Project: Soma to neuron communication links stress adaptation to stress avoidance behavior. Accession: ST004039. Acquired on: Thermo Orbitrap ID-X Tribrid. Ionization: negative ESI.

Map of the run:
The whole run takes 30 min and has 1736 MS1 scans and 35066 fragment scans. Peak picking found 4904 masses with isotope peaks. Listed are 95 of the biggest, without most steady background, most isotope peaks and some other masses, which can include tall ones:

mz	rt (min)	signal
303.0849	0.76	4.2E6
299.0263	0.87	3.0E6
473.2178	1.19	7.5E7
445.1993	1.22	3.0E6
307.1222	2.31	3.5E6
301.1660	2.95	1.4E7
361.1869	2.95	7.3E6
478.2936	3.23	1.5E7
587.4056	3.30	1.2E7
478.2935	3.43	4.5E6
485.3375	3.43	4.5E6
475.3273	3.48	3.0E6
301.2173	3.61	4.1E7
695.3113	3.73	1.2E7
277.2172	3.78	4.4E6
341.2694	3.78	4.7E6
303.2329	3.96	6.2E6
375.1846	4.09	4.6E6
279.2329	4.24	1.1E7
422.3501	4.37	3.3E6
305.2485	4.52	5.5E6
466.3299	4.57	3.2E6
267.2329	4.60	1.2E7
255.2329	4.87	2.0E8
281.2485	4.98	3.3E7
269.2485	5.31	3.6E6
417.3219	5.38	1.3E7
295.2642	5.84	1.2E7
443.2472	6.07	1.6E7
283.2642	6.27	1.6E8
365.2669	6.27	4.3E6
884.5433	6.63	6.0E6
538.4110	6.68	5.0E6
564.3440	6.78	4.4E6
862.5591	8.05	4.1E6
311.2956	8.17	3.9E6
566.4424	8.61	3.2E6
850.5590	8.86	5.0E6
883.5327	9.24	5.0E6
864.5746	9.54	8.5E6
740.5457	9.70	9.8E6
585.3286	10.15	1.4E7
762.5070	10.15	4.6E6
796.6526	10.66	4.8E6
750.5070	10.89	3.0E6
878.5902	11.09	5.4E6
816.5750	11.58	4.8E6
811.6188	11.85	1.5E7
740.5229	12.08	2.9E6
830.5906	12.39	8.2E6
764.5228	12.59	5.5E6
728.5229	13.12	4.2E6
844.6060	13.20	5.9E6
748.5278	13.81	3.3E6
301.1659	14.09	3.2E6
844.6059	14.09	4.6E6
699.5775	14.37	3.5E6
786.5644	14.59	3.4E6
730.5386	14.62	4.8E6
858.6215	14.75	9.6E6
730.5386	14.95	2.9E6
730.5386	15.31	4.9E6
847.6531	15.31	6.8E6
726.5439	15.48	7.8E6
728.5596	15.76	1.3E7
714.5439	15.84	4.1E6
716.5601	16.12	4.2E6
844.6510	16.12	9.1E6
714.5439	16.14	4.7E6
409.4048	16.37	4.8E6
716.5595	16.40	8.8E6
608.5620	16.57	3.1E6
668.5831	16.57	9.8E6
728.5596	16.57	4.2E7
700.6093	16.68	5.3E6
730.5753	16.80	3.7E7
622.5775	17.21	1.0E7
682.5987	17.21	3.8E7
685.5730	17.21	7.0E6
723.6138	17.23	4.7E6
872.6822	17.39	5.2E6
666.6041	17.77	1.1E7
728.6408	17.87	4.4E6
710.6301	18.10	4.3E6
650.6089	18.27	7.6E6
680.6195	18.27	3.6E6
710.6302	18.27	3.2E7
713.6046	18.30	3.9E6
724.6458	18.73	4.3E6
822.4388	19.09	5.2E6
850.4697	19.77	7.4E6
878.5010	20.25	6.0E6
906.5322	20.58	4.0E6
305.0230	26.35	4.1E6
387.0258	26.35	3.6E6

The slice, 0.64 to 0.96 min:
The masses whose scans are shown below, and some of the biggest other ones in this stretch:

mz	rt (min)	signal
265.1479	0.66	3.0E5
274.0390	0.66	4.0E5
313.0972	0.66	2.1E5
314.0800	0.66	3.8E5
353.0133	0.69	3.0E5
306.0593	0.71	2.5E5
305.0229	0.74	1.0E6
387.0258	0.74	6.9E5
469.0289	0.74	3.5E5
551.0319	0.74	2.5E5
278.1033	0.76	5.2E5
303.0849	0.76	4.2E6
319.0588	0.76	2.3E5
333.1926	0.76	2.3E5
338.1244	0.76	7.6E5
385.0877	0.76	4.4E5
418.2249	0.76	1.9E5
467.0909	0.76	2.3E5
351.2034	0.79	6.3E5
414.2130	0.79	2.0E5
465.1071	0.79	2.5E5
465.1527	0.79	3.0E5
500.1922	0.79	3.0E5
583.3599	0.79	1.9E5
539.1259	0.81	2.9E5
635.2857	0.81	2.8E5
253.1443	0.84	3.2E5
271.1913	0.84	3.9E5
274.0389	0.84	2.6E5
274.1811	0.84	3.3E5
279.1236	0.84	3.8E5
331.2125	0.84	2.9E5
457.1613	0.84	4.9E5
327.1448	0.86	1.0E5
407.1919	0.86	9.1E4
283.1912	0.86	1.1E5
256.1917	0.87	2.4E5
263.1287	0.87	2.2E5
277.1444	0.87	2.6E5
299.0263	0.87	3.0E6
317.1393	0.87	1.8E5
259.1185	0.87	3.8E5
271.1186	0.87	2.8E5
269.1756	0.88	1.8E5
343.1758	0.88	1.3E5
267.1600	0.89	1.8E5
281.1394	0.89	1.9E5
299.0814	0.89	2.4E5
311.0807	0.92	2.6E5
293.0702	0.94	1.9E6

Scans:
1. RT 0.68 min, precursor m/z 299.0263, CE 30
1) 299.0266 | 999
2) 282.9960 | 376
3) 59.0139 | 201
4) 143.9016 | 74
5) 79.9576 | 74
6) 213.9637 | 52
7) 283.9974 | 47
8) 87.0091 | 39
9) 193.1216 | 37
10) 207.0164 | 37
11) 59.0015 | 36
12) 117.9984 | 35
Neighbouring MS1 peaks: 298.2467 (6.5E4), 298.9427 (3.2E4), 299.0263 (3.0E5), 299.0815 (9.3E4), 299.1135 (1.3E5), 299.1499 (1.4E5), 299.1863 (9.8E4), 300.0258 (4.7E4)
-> Tentative formulas, best first: C9H7N4O8-, score 0.62. If right, neutral C9H8N4O8, [M-H]-. If C9H7N4O8-: assigned ions: 87.0091 C3H3O3-, 59.0139 C2H3O2-. The spectrum may be mixed.

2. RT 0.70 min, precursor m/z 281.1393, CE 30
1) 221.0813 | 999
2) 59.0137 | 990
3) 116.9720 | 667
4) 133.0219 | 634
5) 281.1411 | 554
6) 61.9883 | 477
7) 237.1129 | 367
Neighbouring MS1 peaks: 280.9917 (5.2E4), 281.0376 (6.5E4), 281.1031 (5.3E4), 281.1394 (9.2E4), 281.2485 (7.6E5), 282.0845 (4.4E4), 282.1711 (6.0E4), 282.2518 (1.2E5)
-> Tentative composition C15H21O5-. The spectrum may be mixed.
Peak formulas, by exact mass:
281.1411 = precursor
237.1129 = C13H17O4- (loss of C2H4O)
221.0813 = C12H13O4- (loss of C3H8O)
59.0137 = C2H3O2-

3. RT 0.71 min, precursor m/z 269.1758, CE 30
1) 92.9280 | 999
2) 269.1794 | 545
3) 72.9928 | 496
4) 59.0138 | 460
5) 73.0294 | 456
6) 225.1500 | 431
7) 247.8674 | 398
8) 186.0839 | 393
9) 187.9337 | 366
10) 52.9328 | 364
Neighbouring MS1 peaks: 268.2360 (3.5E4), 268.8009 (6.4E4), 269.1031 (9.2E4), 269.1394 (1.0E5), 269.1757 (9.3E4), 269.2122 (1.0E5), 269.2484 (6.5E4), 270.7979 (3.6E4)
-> Tentative composition C15H25O4-. This scan alone may not settle the call. The spectrum may be mixed.

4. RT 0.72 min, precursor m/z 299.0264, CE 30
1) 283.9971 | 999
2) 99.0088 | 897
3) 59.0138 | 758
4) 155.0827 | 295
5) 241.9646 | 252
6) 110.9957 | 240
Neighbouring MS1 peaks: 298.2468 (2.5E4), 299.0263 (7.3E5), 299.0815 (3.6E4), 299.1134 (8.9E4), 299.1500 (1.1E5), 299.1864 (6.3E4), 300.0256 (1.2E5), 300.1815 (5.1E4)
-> No annotation.

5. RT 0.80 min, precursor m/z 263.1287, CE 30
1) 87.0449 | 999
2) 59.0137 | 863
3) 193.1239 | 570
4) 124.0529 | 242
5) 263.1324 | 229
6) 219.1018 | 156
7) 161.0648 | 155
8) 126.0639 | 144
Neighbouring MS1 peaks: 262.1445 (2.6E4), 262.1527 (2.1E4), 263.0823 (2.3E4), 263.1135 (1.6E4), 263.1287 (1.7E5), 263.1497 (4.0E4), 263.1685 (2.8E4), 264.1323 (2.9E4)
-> Ion formula C15H19O4-; adduct and structure open.
Peak formulas, by exact mass:
219.1018 = C13H15O3- (loss of C2H4O)
193.1239 = C12H17O2- (loss of C3H2O2)
124.0529 = C7H8O2-•
87.0449 = C4H7O2-
59.0137 = C2H3O2-

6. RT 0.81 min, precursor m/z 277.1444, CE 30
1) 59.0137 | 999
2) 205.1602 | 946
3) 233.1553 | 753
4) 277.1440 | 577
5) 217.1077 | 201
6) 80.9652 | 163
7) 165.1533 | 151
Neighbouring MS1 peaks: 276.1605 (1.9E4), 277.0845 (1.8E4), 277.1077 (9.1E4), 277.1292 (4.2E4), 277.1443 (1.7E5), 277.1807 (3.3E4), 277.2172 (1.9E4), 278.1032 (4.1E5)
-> C16H21O4-; most likely C16H22O4 as [M-H]-. No structure assigned.
Possible structures for C16H22O4 [M-H]- (probability):
CC1(C)CCCC2(C)C3C(=CCC12)C(=O)OC3OC=O, p=11%
Octyl hydrogen phthalate, CCCCCCCCOC(=O)c1ccccc1C(=O)O, p=3%
CC1=C(C(=O)C(=O)O)C(C)(C=O)CC2CC(C)(C)CC12, p=3%
none of these, p=83%
Peak formulas, by exact mass:
277.1440 = precursor
233.1553 = C15H21O2- (loss of CO2)
205.1602 = C14H21O- (loss of C2O3)
59.0137 = C2H3O2-

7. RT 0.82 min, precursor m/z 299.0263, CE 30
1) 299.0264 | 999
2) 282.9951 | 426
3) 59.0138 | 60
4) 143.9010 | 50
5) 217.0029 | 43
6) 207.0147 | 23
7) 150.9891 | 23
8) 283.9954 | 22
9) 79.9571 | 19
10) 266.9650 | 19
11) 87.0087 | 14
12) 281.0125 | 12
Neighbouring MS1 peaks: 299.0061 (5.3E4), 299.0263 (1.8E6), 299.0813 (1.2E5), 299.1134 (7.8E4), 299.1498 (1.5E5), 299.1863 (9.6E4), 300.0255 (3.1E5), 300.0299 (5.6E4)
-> Tentative formulas, best first: C9H7N4O8-, score 0.58. If right, neutral C9H8N4O8, [M-H]-.

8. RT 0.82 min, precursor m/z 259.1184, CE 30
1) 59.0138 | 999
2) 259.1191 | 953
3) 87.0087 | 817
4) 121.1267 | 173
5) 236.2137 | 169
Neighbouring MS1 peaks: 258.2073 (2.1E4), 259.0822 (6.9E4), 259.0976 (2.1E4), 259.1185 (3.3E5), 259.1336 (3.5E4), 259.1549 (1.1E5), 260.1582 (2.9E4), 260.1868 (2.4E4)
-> Ion formula C12H19O6-; adduct and structure open.
Peak formulas, by exact mass:
259.1191 = precursor
87.0087 = C3H3O3-
59.0138 = C2H3O2-

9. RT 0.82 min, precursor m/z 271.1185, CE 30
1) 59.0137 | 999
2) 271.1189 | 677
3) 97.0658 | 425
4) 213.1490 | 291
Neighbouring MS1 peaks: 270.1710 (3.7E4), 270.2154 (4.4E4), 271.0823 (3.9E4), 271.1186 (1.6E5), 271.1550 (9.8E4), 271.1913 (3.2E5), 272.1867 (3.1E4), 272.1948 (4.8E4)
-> C13H19O6-; most likely C13H20O6 as [M-H]-. No structure assigned. The spectrum may be mixed.
Peak formulas, by exact mass:
271.1189 = precursor
97.0658 = C6H9O-
59.0137 = C2H3O2-

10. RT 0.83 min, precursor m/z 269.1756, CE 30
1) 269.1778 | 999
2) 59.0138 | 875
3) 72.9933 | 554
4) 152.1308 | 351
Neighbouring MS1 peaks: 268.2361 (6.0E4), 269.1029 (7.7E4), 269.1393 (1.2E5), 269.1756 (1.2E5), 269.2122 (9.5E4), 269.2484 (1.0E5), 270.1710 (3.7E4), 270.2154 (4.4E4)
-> C15H25O4-; most likely C15H26O4 as [M-H]-. No structure assigned. The spectrum may be mixed.
Peak formulas, by exact mass:
269.1778 = precursor
72.9933 = C2HO3-
59.0138 = C2H3O2-

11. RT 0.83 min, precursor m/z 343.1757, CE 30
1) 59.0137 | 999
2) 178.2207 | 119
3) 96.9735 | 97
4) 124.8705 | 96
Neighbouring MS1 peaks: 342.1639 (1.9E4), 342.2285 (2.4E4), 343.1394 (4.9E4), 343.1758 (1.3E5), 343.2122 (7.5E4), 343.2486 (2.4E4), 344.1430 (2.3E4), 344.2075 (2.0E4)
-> Ion formula C17H27O7-; adduct and structure open.
Peak formulas, by exact mass:
59.0137 = C2H3O2-

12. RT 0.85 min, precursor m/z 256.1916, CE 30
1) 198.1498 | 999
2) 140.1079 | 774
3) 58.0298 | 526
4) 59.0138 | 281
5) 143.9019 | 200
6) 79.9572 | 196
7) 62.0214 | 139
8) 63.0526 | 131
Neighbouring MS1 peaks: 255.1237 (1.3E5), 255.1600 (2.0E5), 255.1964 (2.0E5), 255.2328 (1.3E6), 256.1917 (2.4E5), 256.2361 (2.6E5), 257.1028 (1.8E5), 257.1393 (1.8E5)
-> Ion formula C14H26NO3-; adduct and structure open.
Peak formulas, by exact mass:
198.1498 = C11H20NO2- (loss of C3H6O)
140.1079 = C8H14NO-
59.0138 = C2H3O2-
58.0298 = C2H4NO-

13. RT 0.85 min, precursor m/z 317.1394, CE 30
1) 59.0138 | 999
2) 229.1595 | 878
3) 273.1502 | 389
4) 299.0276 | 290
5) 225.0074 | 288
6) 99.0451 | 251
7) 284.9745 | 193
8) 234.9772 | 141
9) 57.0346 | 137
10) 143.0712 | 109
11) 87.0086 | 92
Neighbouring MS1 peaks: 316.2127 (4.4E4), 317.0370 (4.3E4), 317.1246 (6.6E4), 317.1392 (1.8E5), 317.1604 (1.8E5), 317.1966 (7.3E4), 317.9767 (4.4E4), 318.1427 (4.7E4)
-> Tentative composition C18H21O5-. This scan alone may not settle the call. The spectrum may be mixed.
Peak formulas, by exact mass:
273.1502 = C17H21O3- (loss of CO2)
229.1595 = C16H21O- (loss of C2O4)
143.0712 = C7H11O3-
99.0451 = C5H7O2-
87.0086 = C3H3O3-
59.0138 = C2H3O2-
57.0346 = C3H5O-

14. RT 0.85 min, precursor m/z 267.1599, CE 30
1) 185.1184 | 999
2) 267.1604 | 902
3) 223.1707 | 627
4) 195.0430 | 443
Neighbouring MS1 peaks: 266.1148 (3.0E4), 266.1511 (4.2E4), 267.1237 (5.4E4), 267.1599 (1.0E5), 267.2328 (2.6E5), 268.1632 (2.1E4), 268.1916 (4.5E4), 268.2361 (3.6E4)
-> Ion formula C15H23O4-; adduct and structure open.
Peak formulas, by exact mass:
267.1604 = precursor
223.1707 = C14H23O2- (loss of CO2)
185.1184 = C10H17O3- (loss of C5H6O)

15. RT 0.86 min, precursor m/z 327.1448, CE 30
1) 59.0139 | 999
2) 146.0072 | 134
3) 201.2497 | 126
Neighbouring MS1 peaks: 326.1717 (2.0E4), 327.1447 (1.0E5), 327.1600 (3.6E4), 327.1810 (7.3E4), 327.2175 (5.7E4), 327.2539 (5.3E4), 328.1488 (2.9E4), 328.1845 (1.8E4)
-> Tentative composition C16H23O7-. The spectrum may be mixed.
Peak formulas, by exact mass:
59.0139 = C2H3O2-

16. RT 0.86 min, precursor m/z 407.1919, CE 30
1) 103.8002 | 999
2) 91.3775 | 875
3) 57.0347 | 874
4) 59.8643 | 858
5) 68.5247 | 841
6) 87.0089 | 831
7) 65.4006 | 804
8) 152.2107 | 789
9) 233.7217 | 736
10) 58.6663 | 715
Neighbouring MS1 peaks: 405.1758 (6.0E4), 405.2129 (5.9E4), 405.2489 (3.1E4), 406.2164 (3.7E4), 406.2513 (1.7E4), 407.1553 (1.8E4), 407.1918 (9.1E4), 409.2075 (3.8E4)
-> Tentative composition C18H31O10-. This scan alone may not settle the call. Some main peaks are unassigned, so the spectrum may be mixed.

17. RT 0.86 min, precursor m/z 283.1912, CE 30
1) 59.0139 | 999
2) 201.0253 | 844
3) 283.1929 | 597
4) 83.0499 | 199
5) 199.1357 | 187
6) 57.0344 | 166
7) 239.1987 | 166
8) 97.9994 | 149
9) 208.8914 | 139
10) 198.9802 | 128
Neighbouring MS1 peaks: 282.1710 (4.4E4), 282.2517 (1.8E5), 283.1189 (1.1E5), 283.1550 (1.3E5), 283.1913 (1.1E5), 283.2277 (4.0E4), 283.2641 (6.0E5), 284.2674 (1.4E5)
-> Ion formula C16H27O4-; adduct and structure open. This scan alone may not settle the call. The spectrum may be mixed.

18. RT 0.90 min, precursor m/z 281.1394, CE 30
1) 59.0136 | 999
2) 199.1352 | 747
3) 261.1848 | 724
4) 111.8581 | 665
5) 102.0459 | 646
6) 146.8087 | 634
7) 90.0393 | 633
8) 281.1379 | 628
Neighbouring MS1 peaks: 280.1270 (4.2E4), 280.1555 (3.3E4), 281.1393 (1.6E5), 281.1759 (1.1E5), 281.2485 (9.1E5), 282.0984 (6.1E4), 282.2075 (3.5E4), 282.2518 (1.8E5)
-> Tentative composition C15H21O5-. The spectrum may be mixed.

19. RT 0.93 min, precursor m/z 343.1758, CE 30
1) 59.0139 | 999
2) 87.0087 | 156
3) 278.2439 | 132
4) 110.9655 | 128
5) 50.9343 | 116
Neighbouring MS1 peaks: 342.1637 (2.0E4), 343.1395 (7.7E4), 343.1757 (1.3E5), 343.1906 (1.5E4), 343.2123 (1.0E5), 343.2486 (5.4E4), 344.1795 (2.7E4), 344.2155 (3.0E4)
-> Ion formula C17H27O7-; adduct and structure open.
Peak formulas, by exact mass:
87.0087 = C3H3O3-
59.0139 = C2H3O2-

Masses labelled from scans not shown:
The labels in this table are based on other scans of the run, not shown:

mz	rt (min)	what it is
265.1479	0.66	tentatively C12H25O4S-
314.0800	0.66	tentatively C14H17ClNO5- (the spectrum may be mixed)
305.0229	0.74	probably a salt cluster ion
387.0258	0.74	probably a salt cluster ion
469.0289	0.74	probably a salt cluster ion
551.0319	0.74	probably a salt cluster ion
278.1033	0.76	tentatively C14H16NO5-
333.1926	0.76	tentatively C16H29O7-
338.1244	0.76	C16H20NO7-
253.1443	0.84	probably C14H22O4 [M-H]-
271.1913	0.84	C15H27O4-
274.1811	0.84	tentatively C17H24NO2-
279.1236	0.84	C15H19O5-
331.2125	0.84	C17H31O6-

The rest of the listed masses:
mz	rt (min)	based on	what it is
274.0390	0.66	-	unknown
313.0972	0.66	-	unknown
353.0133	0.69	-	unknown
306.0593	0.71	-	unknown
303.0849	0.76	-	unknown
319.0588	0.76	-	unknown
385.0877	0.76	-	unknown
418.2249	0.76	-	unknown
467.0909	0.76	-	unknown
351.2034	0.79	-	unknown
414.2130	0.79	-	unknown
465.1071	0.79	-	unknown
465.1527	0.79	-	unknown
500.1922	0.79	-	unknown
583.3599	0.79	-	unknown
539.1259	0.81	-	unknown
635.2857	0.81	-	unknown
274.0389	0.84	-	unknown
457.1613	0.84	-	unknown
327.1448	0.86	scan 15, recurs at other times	tentatively C16H23O7- (the spectrum may be mixed) (perhaps background, or a peak's tail)
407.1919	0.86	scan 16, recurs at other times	tentatively C18H31O10- (the spectrum may be mixed) (perhaps background, or a peak's tail)
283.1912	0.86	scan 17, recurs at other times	probably C16H27O4- (the spectrum may be mixed) (perhaps background, or a peak's tail)
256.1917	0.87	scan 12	C14H26NO3-
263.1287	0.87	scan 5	C15H19O4-
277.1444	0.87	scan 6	probably C16H22O4 [M-H]-
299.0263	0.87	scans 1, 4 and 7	unknown
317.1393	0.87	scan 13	tentatively C18H21O5- (the spectrum may be mixed)
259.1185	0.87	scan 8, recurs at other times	C12H19O6- (perhaps background, or a peak's tail)
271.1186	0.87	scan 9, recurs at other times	probably C13H20O6 [M-H]- (the spectrum may be mixed) (perhaps background, or a peak's tail)
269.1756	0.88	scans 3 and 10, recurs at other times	probably C15H26O4 [M-H]- (the spectrum may be mixed) (perhaps background, or a peak's tail)
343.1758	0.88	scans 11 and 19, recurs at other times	C17H27O7- (perhaps background, or a peak's tail)
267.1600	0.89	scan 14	C15H23O4-
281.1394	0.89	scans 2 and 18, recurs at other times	tentatively C15H21O5- (the spectrum may be mixed) (perhaps background, or a peak's tail)
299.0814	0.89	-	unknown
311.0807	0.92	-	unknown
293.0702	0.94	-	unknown